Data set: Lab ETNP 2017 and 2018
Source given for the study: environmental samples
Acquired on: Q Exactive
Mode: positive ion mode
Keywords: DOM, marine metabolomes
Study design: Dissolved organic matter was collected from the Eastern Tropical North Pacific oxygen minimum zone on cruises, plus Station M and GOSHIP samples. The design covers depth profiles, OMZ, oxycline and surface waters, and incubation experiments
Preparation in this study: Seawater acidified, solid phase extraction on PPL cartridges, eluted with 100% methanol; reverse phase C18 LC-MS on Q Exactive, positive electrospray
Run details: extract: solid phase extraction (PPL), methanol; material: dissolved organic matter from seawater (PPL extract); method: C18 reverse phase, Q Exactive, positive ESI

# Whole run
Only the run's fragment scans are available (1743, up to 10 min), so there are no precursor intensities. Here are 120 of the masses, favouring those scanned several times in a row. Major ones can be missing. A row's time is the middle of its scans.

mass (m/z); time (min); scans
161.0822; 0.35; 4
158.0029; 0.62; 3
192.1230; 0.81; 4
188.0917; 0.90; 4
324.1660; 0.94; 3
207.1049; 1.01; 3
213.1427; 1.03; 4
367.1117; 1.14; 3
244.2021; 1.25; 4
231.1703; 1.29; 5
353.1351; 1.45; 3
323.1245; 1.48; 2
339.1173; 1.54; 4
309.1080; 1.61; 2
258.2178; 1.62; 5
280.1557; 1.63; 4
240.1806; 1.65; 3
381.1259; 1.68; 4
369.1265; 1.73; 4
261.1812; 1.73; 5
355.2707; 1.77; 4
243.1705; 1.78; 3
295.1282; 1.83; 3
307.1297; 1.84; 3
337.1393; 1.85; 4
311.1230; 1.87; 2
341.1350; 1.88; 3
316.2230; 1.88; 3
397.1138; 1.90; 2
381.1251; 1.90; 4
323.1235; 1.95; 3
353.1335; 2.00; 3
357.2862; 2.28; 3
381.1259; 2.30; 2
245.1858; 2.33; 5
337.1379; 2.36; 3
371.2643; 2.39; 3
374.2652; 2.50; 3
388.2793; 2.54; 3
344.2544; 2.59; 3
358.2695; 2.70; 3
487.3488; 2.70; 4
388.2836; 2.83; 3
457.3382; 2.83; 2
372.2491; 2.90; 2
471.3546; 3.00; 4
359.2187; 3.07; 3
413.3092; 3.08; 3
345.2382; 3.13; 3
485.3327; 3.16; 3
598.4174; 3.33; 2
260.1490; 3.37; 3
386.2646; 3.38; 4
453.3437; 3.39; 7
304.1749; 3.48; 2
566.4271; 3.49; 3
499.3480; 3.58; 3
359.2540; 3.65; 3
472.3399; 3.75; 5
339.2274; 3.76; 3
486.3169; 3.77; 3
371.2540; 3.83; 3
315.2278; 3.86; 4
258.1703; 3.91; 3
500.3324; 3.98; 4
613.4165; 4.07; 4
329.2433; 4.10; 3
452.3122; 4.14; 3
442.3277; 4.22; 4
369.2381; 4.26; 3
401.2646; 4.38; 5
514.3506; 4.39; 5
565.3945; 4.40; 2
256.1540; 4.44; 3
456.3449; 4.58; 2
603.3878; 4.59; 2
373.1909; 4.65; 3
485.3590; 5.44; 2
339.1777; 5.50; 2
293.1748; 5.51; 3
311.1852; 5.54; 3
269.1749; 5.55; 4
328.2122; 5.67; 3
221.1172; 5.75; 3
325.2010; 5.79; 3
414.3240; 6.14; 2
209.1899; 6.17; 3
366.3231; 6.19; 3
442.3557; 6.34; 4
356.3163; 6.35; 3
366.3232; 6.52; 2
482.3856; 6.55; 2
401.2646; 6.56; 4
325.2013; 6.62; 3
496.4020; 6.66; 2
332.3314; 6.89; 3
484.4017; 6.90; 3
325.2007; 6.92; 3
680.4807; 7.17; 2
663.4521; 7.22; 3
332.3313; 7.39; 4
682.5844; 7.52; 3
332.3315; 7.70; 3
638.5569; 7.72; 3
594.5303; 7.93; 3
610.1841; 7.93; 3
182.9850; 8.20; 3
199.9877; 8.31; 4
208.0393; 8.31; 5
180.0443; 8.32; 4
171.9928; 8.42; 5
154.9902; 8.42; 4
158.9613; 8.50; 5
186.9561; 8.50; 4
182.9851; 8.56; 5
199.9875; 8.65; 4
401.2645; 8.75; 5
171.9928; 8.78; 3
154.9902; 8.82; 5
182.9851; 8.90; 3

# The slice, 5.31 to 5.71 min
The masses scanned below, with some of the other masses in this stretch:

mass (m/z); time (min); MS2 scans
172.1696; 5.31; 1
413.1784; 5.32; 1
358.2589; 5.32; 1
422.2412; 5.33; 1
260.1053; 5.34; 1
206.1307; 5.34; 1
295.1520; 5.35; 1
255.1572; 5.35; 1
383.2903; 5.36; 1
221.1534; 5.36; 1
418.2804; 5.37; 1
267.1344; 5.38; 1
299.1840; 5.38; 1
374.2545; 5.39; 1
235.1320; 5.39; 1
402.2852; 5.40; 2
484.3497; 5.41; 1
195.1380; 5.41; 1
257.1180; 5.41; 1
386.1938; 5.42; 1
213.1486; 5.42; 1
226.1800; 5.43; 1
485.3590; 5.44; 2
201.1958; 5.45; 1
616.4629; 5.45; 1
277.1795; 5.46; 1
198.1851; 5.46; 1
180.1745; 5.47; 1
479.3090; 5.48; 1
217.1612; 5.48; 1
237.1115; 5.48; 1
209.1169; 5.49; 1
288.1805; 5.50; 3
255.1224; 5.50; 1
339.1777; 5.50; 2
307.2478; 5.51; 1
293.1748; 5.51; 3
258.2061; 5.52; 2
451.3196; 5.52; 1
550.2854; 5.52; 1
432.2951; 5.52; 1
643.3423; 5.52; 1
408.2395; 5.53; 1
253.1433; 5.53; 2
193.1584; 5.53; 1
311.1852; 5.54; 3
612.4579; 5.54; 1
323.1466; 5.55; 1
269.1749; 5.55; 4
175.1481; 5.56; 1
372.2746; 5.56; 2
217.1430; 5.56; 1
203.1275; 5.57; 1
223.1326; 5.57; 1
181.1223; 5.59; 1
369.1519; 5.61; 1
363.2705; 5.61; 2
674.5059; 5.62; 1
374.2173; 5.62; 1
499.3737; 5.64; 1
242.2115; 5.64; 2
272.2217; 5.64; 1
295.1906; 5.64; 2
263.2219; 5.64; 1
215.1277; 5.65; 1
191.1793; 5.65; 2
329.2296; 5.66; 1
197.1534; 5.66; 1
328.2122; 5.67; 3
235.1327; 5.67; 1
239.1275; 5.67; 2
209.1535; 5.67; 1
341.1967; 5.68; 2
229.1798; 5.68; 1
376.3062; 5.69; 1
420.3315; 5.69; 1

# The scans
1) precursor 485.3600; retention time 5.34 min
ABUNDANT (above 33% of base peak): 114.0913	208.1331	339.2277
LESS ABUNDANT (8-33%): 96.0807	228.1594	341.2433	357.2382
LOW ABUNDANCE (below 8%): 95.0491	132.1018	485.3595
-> [M+H]+ of C26H48N2O6; a weak lead is O=C(O)CCCCCNC(=O)CCCCCCCCCCCCC(=O)NCCCCCC(=O)O or something close to it. (p = 0.51).
Annotated peaks: 95.0491 C6H7O+ | 96.0807 C6H10N+ | 114.0913 C6H12NO+ | 132.1018 C6H14NO2+ | 208.1331 C12H18NO2+ | 228.1594 C12H22NO3+ | 339.2277 C18H31N2O4+ (C8H18O2 lost) | 341.2433 C18H33N2O4+ (C8H16O2 lost) | 357.2382 C18H33N2O5+ (C8H16O lost) | 485.3595 C26H49N2O6+ (precursor)

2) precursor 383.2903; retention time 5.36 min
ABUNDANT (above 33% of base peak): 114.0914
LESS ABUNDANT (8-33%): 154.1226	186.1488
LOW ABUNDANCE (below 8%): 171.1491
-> Tentative composition C21H39N2O4+. (p = 0.69).
Annotated peaks: 114.0914 C6H12NO+ | 154.1226 C9H16NO+ | 171.1491 C9H19N2O+ | 186.1488 C10H20NO2+ (C11H19NO2 lost)
Structure candidates for C21H38N2O4 [M+H]+, most likely first: CC(C)C(=O)CN(CCN(CC(=O)C(C)C)C(=O)C(C)C)CC(=O)C(C)C: 0.14 | CCCCN(C)C(=O)C(=O)N(C)CCCCC=CCCCCCCC(=O)O: 0.07 | not listed: 0.79

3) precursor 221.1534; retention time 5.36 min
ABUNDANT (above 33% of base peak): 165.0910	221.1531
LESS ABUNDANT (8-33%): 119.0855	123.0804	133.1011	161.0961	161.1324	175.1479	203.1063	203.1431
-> The ion is C14H21O2+. (p = 1.00).
Annotated peaks: 119.0855 C9H11+ (C5H10O2 lost) | 123.0804 C8H11O+ (C6H10O lost) | 133.1011 C10H13+ (C4H8O2 lost) | 161.0961 C11H13O+ (C3H8O lost) | 161.1324 C12H17+ (C2H4O2 lost) | 165.0910 C10H13O2+ (C4H8 lost) | 175.1479 C13H19+ (CH2O2 lost) | 203.1431 C14H19O+ (H2O lost) | 221.1531 C14H21O2+ (precursor)

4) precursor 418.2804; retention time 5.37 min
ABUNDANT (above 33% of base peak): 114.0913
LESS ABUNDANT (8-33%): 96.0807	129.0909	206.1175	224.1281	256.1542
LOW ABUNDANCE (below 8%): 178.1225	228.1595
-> Likely formula C21H39NO7 ([M+H]+, ion C21H40NO7+). (p = 0.97).
Annotated peaks: 96.0807 C6H10N+ | 114.0913 C6H12NO+ | 129.0909 C7H13O2+ | 178.1225 C11H16NO+ | 206.1175 C12H16NO2+ | 224.1281 C12H18NO3+ | 228.1595 C12H22NO3+ (C9H18O4 lost) | 256.1542 C13H22NO4+ (C8H18O3 lost)

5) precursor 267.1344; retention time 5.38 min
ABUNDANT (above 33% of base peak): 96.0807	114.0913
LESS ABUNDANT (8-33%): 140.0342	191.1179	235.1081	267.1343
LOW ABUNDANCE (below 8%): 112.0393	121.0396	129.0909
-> Tentative composition C13H19N2O4+. This spectrum alone may not be enough to confirm it. (p = 0.53).
Annotated peaks: 96.0807 C6H10N+ (C7H9NO4 lost) | 112.0393 C5H6NO2+ (C8H13NO2 lost) | 114.0913 C6H12NO+ (C7H7NO3 lost) | 121.0396 C6H5N2O+ (C7H14O3 lost) | 129.0909 C7H13O2+ (C6H6N2O2 lost) | 140.0342 C6H6NO3+ (C7H13NO lost) | 191.1179 C11H15N2O+ (C2H4O3 lost) | 235.1081 C12H15N2O3+ (CH4O lost) | 267.1343 C13H19N2O4+ (precursor)

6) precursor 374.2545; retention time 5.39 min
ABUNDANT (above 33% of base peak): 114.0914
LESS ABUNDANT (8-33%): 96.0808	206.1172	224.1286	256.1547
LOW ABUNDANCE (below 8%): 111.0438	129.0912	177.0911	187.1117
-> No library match. Candidate ion formulas, none certain: C19H36NO6+ 0.35. Low-mass fragments fit 114.0914 C6H12NO+, 96.0808 C6H10N+.

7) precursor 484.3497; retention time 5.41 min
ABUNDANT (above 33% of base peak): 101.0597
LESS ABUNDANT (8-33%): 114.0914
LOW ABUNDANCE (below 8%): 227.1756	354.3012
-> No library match. Formula: undetermined. Low-mass fragments fit 114.0914 C6H12NO+, 101.0597 C5H9O2+.

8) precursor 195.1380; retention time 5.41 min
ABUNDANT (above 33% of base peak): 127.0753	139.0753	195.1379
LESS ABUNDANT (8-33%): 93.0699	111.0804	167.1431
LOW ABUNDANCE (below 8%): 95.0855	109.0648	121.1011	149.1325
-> The ion is C12H19O2+. (p = 1.00).
Annotated peaks: 93.0699 C7H9+ (C5H10O2 lost) | 95.0855 C7H11+ (C5H8O2 lost) | 109.0648 C7H9O+ (C5H10O lost) | 111.0804 C7H11O+ (C5H8O lost) | 121.1011 C9H13+ (C3H6O2 lost) | 127.0753 C7H11O2+ (C5H8 lost) | 139.0753 C8H11O2+ (C4H8 lost) | 149.1325 C11H17+ (CH2O2 lost) | 167.1431 C11H19O+ (CO lost) | 195.1379 C12H19O2+ (precursor)

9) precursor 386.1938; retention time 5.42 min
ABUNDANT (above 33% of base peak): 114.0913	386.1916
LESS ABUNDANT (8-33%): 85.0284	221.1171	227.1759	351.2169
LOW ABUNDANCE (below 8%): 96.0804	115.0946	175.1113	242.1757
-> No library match. Formula: undetermined. Low-mass fragments fit 114.0913 C6H12NO+, 96.0804 C6H10N+, 85.0284 C4H5O2+.

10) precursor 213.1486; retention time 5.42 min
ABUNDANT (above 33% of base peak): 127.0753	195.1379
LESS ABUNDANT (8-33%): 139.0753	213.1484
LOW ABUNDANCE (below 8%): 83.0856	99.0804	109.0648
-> The ion is C12H21O3+. (p = 1.00).
Annotated peaks: 83.0856 C6H11+ (C6H10O3 lost) | 99.0804 C6H11O+ (C6H10O2 lost) | 109.0648 C7H9O+ (C5H12O2 lost) | 127.0753 C7H11O2+ (C5H10O lost) | 139.0753 C8H11O2+ (C4H10O lost) | 195.1379 C12H19O2+ (H2O lost) | 213.1484 C12H21O3+ (precursor)

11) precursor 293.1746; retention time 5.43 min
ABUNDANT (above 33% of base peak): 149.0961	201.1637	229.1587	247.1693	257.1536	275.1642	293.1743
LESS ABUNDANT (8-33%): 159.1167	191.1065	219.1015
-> The ion is C17H25O4+. (p = 1.00).
Annotated peaks: 149.0961 C10H13O+ (C7H12O3 lost) | 159.1167 C12H15+ (C5H10O4 lost) | 191.1065 C12H15O2+ (C5H10O2 lost) | 201.1637 C15H21+ (C2H4O4 lost) | 219.1015 C13H15O3+ (C4H10O lost) | 229.1587 C16H21O+ (CH2O2 + H2O lost) | 247.1693 C16H23O2+ (CH2O2 lost) | 257.1536 C17H21O2+ (2 H2O lost) | 275.1642 C17H23O3+ (H2O lost) | 293.1743 C17H25O4+ (precursor)

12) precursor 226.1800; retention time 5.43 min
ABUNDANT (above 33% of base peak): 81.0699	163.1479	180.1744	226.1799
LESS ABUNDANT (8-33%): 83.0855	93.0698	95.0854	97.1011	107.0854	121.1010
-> Level 3: related to the [M+H-H2O]+ ion of Brassylic acid, O=C(O)CCCCCCCCCCCC(=O)O, with +HN -O (-0.9840 Da). Ion formula C13H24NO2+. Reads as O replaced by NH (such as acid to amide). The formula is firmer than the structure.
Annotated peaks: 81.0699 C6H9+ (C7H15NO2 lost) | 83.0855 C6H11+ (C7H13NO2 lost) | 93.0698 C7H9+ (C6H15NO2 lost) | 95.0854 C7H11+ (C6H13NO2 lost) | 97.1011 C7H13+ (C6H11NO2 lost) | 107.0854 C8H11+ (C5H13NO2 lost) | 121.1010 C9H13+ (C4H11NO2 lost) | 163.1479 C12H19+ (CH5NO2 lost) | 180.1744 C12H22N+ (CH2O2 lost) | 226.1799 C13H24NO2+ (precursor)

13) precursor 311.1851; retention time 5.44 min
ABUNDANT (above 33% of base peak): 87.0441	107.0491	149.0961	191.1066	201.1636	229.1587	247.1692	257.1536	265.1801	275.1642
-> The ion is C17H27O5+. (p = 1.00).
Annotated peaks: 87.0441 C4H7O2+ | 107.0491 C7H7O+ | 149.0961 C10H13O+ (C7H14O4 lost) | 191.1066 C12H15O2+ (C5H12O3 lost) | 201.1636 C15H21+ (C2H6O5 lost) | 229.1587 C16H21O+ | 247.1692 C16H23O2+ (CH2O2 + H2O lost) | 257.1536 C17H21O2+ (3 H2O lost) | 265.1801 C16H25O3+ (CH2O2 lost) | 275.1642 C17H23O3+ (2 H2O lost)

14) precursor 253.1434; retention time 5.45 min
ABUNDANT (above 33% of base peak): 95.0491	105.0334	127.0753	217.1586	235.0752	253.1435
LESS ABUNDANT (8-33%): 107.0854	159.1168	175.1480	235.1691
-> Tentative composition C14H21O4+. (p = 0.83).
Annotated peaks: 95.0491 C6H7O+ (C8H14O3 lost) | 105.0334 C7H5O+ (C7H16O3 lost) | 107.0854 C8H11+ (C6H10O4 lost) | 127.0753 C7H11O2+ (C7H10O2 lost) | 159.1168 C12H15+ (C2H6O4 lost) | 175.1480 C13H19+ (CH2O4 lost) | 253.1435 C14H21O4+ (precursor)

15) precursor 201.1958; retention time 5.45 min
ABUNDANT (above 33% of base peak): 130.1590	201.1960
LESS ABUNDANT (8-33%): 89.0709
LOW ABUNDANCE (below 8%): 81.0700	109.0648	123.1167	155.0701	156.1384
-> Likely formula C11H24N2O ([M+H]+, ion C11H25N2O+). (p = 0.83).
Annotated peaks: 81.0700 C6H9+ | 89.0709 C3H9N2O+ (C8H16 lost) | 109.0648 C7H9O+ | 123.1167 C9H15+ | 130.1590 C8H20N+ (C3H5NO lost) | 156.1384 C9H18NO+ (C2H7N lost) | 201.1960 C11H25N2O+ (precursor)

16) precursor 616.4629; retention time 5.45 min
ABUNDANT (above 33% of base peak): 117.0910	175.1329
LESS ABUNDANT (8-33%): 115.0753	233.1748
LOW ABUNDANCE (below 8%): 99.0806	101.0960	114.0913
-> [M+NH4]+ of C30H62O11: PPG (10), CC(O)COC(C)COC(C)COC(C)COC(C)COC(C)COC(C)COC(C)COC(C)COC(C)CO, or an isomer much like it. (p = 0.95).
Annotated peaks: 99.0806 C6H11O+ | 101.0960 C6H13O+ | 115.0753 C6H11O2+ | 117.0910 C6H13O2+ | 175.1329 C9H19O3+ | 233.1748 C12H25O4+
Structure candidates for C30H62O11 [M+NH4]+, most likely first: PPG (10), CC(O)COC(C)COC(C)COC(C)COC(C)COC(C)COC(C)COC(C)COC(C)COC(C)CO: 0.48 | CC(O)COC(C)COC(C)COC(C)COC(C)COCC(C)OCC(C)OCC(C)OCC(C)OCC(C)O: 0.10 | not listed: 0.42

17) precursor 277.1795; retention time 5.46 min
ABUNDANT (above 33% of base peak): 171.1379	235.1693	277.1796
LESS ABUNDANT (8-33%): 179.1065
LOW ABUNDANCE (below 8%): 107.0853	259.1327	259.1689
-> The ion is C17H25O3+. (p = 1.00).
Annotated peaks: 107.0853 C8H11+ (C9H14O3 lost) | 171.1379 C10H19O2+ (C7H6O lost) | 179.1065 C11H15O2+ (C6H10O lost) | 235.1693 C15H23O2+ (C2H2O lost) | 259.1689 C17H23O2+ (H2O lost) | 277.1796 C17H25O3+ (precursor)

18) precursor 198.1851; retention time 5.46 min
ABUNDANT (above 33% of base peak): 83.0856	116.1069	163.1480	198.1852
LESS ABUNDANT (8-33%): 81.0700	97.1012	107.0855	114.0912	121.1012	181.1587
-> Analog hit: 3-hydroxylauric acid | CCCCCCCCCC(O)CC(=O)O | [M+H-H2O]+ | delta -0.9840 | +HN -O. That gives C12H24NO+. Reads as O replaced by NH (such as acid to amide). The scaffold is a hypothesis.
Annotated peaks: 81.0700 C6H9+ (C6H15NO lost) | 83.0856 C6H11+ (C6H13NO lost) | 97.1012 C7H13+ (C5H11NO lost) | 107.0855 C8H11+ | 114.0912 C6H12NO+ (C6H12 lost) | 121.1012 C9H13+ | 163.1480 C12H19+ (H2O + NH3 lost) | 181.1587 C12H21O+ (NH3 lost) | 198.1852 C12H24NO+ (precursor)

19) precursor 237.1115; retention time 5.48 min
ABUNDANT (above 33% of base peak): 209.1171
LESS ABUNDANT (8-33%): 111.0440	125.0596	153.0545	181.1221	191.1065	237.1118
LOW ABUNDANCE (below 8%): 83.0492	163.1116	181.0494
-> The ion is C13H17O4+. May be an in-source fragment. (p = 0.99).
Annotated peaks: 83.0492 C5H7O+ (C8H10O3 lost) | 111.0440 C6H7O2+ (C7H10O2 lost) | 125.0596 C7H9O2+ (C6H8O2 lost) | 153.0545 C8H9O3+ (C5H8O lost) | 163.1116 C11H15O+ (C2H2O3 lost) | 181.0494 C9H9O4+ (C4H8 lost) | 181.1221 C11H17O2+ (C2O2 lost) | 191.1065 C12H15O2+ (CH2O2 lost) | 209.1171 C12H17O3+ (CO lost) | 237.1118 C13H17O4+ (precursor)

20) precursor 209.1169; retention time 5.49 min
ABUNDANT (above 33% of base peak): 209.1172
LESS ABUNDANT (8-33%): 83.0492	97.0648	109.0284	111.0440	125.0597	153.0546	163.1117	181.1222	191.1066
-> The ion is C12H17O3+. (p = 1.00).
Annotated peaks: 83.0492 C5H7O+ (C7H10O2 lost) | 97.0648 C6H9O+ (C6H8O2 lost) | 109.0284 C6H5O2+ (C6H12O lost) | 111.0440 C6H7O2+ (C6H10O lost) | 125.0597 C7H9O2+ (C5H8O lost) | 153.0546 C8H9O3+ (C4H8 lost) | 163.1117 C11H15O+ (CH2O2 lost) | 181.1222 C11H17O2+ (CO lost) | 191.1066 C12H15O2+ (H2O lost) | 209.1172 C12H17O3+ (precursor)

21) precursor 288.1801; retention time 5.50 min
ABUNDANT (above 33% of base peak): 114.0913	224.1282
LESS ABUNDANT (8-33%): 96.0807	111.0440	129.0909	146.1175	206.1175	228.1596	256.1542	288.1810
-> Likely formula C14H25NO5 ([M+H]+, ion C14H26NO5+). (p = 1.00). Class: Fatty Acyls.
Annotated peaks: 96.0807 C6H10N+ (C8H16O5 lost) | 111.0440 C6H7O2+ (C8H19NO3 lost) | 114.0913 C6H12NO+ (C8H14O4 lost) | 129.0909 C7H13O2+ (C7H13NO3 lost) | 146.1175 C7H16NO2+ (C7H10O3 lost) | 206.1175 C12H16NO2+ | 224.1282 C12H18NO3+ | 228.1596 C12H22NO3+ (C2H4O2 lost) | 256.1542 C13H22NO4+ (CH4O lost) | 288.1810 C14H26NO5+ (precursor)
Structure candidates for C14H25NO5 [M+H]+, most likely first: COC(=O)CCCCCNC(=O)CCCCCC(=O)O (in silico): 0.10 | COC(=O)CCCCCNC(=O)CCCCC(=O)OC (in silico): 0.05 | not listed: 0.85

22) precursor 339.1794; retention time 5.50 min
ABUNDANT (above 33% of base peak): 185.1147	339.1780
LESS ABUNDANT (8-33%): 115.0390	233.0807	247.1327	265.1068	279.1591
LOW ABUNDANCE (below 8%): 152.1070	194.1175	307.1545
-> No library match. Formula: undetermined. Losses from the precursor: C2H4O2 to 279.1591. Low-mass fragments fit 152.1070 C9H14NO+, 115.0390 C5H7O3+.

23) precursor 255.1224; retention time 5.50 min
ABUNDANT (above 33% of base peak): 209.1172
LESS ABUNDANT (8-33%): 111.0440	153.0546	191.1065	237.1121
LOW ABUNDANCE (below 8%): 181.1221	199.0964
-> The ion is C13H19O5+. May be an in-source fragment. (p = 1.00).
Annotated peaks: 111.0440 C6H7O2+ (C7H12O3 lost) | 153.0546 C8H9O3+ (C5H10O2 lost) | 181.1221 C11H17O2+ (C2H2O3 lost) | 191.1065 C12H15O2+ (CH2O2 + H2O lost) | 199.0964 C10H15O4+ (C3H4O lost) | 209.1172 C12H17O3+ (CH2O2 lost) | 237.1121 C13H17O4+ (H2O lost)

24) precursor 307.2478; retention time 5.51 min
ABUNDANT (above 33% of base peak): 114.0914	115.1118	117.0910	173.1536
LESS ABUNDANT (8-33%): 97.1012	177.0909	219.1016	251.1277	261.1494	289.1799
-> Likely formula C16H34O5 ([M+H]+, ion C16H35O5+). (p = 0.94). Class: Organooxygen compounds.
Annotated peaks: 97.1012 C7H13+ | 115.1118 C7H15O+ (C9H20O4 lost) | 117.0910 C6H13O2+ (C10H22O3 lost) | 173.1536 C10H21O2+ (C6H14O3 lost)

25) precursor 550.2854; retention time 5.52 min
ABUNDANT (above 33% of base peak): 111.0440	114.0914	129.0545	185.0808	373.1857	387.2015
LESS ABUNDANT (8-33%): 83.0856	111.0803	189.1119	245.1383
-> The ion is C25H44NO12+. (p = 1.00).
Annotated peaks: 83.0856 C6H11+ | 111.0440 C6H7O2+ | 111.0803 C7H11O+ | 129.0545 C6H9O3+ | 185.0808 C9H13O4+ | 189.1119 C9H17O4+ | 245.1383 C12H21O5+ | 373.1857 C18H29O8+ (C7H15NO4 lost) | 387.2015 C19H31O8+ (C6H13NO4 lost)

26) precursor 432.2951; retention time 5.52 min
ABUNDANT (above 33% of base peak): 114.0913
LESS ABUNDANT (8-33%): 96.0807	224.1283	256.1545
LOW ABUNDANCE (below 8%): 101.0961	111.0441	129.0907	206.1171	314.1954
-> Tentative composition C22H42NO7+. (p = 0.81).
Annotated peaks: 96.0807 C6H10N+ | 101.0961 C6H13O+ | 111.0441 C6H7O2+ | 114.0913 C6H12NO+ | 129.0907 C7H13O2+ | 206.1171 C12H16NO2+ | 224.1283 C12H18NO3+ | 256.1545 C13H22NO4+ (C9H20O3 lost) | 314.1954 C16H28NO5+ (C6H14O2 lost)

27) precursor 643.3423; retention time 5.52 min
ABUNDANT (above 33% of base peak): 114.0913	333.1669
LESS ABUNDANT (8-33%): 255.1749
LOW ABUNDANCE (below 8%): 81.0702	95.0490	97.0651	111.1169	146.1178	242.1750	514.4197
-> Likely formula C17H26O5 ([2M+Na]+, ion C34H52NaO10+). Another ion of the same compound would help confirm this. (p = 0.70).
Annotated peaks: 81.0702 C6H9+ | 95.0490 C6H7O+ | 97.0651 C6H9O+ | 111.1169 C8H15+ | 255.1749 C18H23O+ | 333.1669 C17H26NaO5+

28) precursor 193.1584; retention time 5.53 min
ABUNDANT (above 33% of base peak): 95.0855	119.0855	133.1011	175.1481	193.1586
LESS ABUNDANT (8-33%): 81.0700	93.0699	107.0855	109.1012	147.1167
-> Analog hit: FA 14:1 | [M+H-H2O]+ | delta -16.0313 | -CH4. That gives C13H21O+. Treat the relationship as a lead only.
Annotated peaks: 81.0700 C6H9+ (C7H12O lost) | 93.0699 C7H9+ (C6H12O lost) | 95.0855 C7H11+ (C6H10O lost) | 107.0855 C8H11+ (C5H10O lost) | 109.1012 C8H13+ (C5H8O lost) | 119.0855 C9H11+ (C4H10O lost) | 133.1011 C10H13+ (C3H8O lost) | 147.1167 C11H15+ (C2H6O lost) | 175.1481 C13H19+ (H2O lost) | 193.1586 C13H21O+ (precursor)

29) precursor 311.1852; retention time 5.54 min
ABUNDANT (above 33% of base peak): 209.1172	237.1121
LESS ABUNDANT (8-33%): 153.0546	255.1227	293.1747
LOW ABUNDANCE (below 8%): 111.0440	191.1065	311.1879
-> Likely formula C17H26O5 ([M+H]+, ion C17H27O5+). (p = 0.83).
Annotated peaks: 111.0440 C6H7O2+ | 153.0546 C8H9O3+ (C9H18O2 lost) | 191.1065 C12H15O2+ (C5H12O3 lost) | 209.1172 C12H17O3+ (C5H10O2 lost) | 237.1121 C13H17O4+ (C4H10O lost) | 255.1227 C13H19O5+ (C4H8 lost) | 293.1747 C17H25O4+ (H2O lost) | 311.1879 C17H27O5+ (precursor)

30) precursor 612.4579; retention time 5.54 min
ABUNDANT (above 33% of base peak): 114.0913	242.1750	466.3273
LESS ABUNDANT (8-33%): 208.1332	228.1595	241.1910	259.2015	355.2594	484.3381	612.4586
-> The ion is C33H62N3O7+. (p = 0.97).
Annotated peaks: 114.0913 C6H12NO+ | 208.1332 C12H18NO2+ | 228.1595 C12H22NO3+ | 241.1910 C13H25N2O2+ | 242.1750 C13H24NO3+ | 259.2015 C13H27N2O3+ | 355.2594 C19H35N2O4+ | 466.3273 C25H44N3O5+ (C8H18O2 lost) | 484.3381 C25H46N3O6+ (C8H16O lost) | 612.4586 C33H62N3O7+ (precursor)

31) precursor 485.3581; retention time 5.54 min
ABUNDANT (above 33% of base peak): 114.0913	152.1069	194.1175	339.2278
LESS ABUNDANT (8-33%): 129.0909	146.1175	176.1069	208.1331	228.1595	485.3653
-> Tentative composition C26H49N2O6+. (p = 0.76).
Annotated peaks: 114.0913 C6H12NO+ | 129.0909 C7H13O2+ | 146.1175 C7H16NO2+ | 152.1069 C9H14NO+ | 176.1069 C11H14NO+ | 194.1175 C11H16NO2+ | 208.1331 C12H18NO2+ | 228.1595 C12H22NO3+ | 339.2278 C18H31N2O4+ (C8H18O2 lost)

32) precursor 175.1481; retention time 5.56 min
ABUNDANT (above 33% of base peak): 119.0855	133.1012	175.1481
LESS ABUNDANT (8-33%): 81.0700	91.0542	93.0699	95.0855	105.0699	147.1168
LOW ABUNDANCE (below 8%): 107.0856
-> The ion is C13H19+. May be an in-source fragment. (p = 1.00).
Annotated peaks: 81.0700 C6H9+ (C7H10 lost) | 91.0542 C7H7+ (C6H12 lost) | 93.0699 C7H9+ (C6H10 lost) | 95.0855 C7H11+ (C6H8 lost) | 105.0699 C8H9+ (C5H10 lost) | 107.0856 C8H11+ (C5H8 lost) | 119.0855 C9H11+ (C4H8 lost) | 133.1012 C10H13+ (C3H6 lost) | 147.1168 C11H15+ (C2H4 lost) | 175.1481 C13H19+ (precursor)

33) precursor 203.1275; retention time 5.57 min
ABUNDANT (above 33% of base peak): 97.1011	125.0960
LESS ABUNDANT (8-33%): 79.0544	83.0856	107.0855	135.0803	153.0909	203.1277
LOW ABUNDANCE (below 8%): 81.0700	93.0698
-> The ion is C10H19O4+. May be an in-source fragment. (p = 1.00).
Annotated peaks: 79.0544 C6H7+ | 81.0700 C6H9+ (C4H10O4 lost) | 83.0856 C6H11+ (C4H8O4 lost) | 93.0698 C7H9+ | 97.1011 C7H13+ (C3H6O4 lost) | 107.0855 C8H11+ | 125.0960 C8H13O+ (C2H6O3 lost) | 135.0803 C9H11O+ | 153.0909 C9H13O2+ | 203.1277 C10H19O4+ (precursor)

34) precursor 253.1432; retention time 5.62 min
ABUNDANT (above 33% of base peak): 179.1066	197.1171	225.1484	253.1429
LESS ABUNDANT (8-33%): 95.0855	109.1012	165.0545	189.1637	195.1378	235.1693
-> The ion is C14H21O4+. (p = 0.93).
Annotated peaks: 95.0855 C7H11+ (C7H10O4 lost) | 109.1012 C8H13+ (C6H8O4 lost) | 165.0545 C9H9O3+ (C5H12O lost) | 179.1066 C11H15O2+ (C3H6O2 lost) | 195.1378 C12H19O2+ (C2H2O2 lost) | 197.1171 C11H17O3+ (C3H4O lost) | 225.1484 C13H21O3+ (CO lost) | 253.1429 C14H21O4+ (precursor)

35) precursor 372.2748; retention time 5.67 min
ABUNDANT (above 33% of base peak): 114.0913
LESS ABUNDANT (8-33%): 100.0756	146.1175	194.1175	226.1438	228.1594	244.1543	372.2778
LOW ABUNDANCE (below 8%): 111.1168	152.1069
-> The ion is C20H38NO5+. (p = 0.98).
Annotated peaks: 100.0756 C5H10NO+ | 111.1168 C8H15+ | 114.0913 C6H12NO+ | 146.1175 C7H16NO2+ | 152.1069 C9H14NO+ | 194.1175 C11H16NO2+ | 226.1438 C12H20NO3+ (C8H18O2 lost) | 228.1594 C12H22NO3+ (C8H16O2 lost) | 244.1543 C12H22NO4+ (C8H16O lost) | 372.2778 C20H38NO5+ (precursor)

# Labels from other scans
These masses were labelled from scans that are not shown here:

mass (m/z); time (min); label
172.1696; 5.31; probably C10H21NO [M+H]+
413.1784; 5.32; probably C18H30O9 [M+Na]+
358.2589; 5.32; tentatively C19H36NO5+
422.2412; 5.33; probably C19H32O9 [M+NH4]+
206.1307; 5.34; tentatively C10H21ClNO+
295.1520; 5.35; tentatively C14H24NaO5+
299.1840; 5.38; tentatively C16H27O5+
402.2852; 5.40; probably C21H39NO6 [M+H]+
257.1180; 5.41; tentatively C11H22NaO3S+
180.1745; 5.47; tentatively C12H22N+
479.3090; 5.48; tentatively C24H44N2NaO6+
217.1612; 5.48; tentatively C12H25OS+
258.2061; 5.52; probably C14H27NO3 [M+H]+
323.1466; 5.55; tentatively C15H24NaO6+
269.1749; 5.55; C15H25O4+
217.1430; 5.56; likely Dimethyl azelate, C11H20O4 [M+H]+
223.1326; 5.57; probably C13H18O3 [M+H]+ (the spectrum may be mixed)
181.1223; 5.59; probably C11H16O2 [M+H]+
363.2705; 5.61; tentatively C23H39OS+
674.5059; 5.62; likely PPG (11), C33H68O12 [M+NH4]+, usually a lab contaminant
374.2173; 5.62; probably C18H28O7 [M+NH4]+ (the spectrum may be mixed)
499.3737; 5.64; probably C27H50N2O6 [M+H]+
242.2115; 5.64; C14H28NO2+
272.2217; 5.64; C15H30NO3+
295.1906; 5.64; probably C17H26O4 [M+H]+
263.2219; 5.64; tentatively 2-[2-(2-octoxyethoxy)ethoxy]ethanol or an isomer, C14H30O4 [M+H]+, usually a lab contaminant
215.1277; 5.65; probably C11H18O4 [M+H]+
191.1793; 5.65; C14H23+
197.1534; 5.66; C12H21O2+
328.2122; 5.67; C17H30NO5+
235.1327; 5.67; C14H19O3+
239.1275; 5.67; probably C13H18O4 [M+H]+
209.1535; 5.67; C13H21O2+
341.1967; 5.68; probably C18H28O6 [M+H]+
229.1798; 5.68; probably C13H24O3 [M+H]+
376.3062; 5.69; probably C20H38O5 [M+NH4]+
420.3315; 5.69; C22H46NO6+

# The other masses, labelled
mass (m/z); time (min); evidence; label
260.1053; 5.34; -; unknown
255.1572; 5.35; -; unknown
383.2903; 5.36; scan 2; tentatively C21H39N2O4+
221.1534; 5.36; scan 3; C14H21O2+
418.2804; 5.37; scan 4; probably C21H39NO7 [M+H]+
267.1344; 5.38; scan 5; tentatively C13H19N2O4+
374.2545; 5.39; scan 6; unknown
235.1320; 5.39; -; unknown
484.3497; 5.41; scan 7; unknown
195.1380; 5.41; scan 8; C12H19O2+
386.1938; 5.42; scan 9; unknown
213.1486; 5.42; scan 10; C12H21O3+
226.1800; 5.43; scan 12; C13H24NO2+
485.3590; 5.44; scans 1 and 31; tentatively O=C(O)CCCCCNC(=O)CCCCCCCCCCCCC(=O)NCCCCCC(=O)O or an isomer, C26H48N2O6 [M+H]+, usually a lab contaminant
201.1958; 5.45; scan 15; probably C11H24N2O [M+H]+
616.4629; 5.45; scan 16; PPG (10) or an isomer, C30H62O11 [M+NH4]+, usually a lab contaminant
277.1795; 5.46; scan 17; C17H25O3+
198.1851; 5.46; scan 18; C12H24NO+
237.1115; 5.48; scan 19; C13H17O4+
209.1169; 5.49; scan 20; C12H17O3+
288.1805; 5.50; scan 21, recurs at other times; probably C14H25NO5 [M+H]+ (perhaps background, or a peak's tail)
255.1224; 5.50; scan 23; C13H19O5+
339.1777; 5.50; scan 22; unknown
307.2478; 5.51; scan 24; probably C16H34O5 [M+H]+
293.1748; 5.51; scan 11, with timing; probably [M+H-H2O]+ of the molecule that gives 311.1852 (C17H26O5)
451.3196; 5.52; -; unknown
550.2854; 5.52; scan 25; C25H44NO12+
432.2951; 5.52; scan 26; tentatively C22H42NO7+
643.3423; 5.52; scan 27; probably C17H26O5 [2M+Na]+
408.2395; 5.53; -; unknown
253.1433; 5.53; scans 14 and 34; tentatively C14H21O4+
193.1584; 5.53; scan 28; C13H21O+
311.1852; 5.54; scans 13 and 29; probably C17H26O5 [M+H]+
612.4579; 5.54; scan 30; C33H62N3O7+
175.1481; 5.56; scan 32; C13H19+
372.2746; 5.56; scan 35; C20H38NO5+
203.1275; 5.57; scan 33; C10H19O4+
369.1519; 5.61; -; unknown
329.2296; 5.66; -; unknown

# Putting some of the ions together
- At 5.54 min, 2 masses probably come from one molecule, C17H26O5: 311.1852 [M+H]+ and 293.1748 [M+H-H2O]+.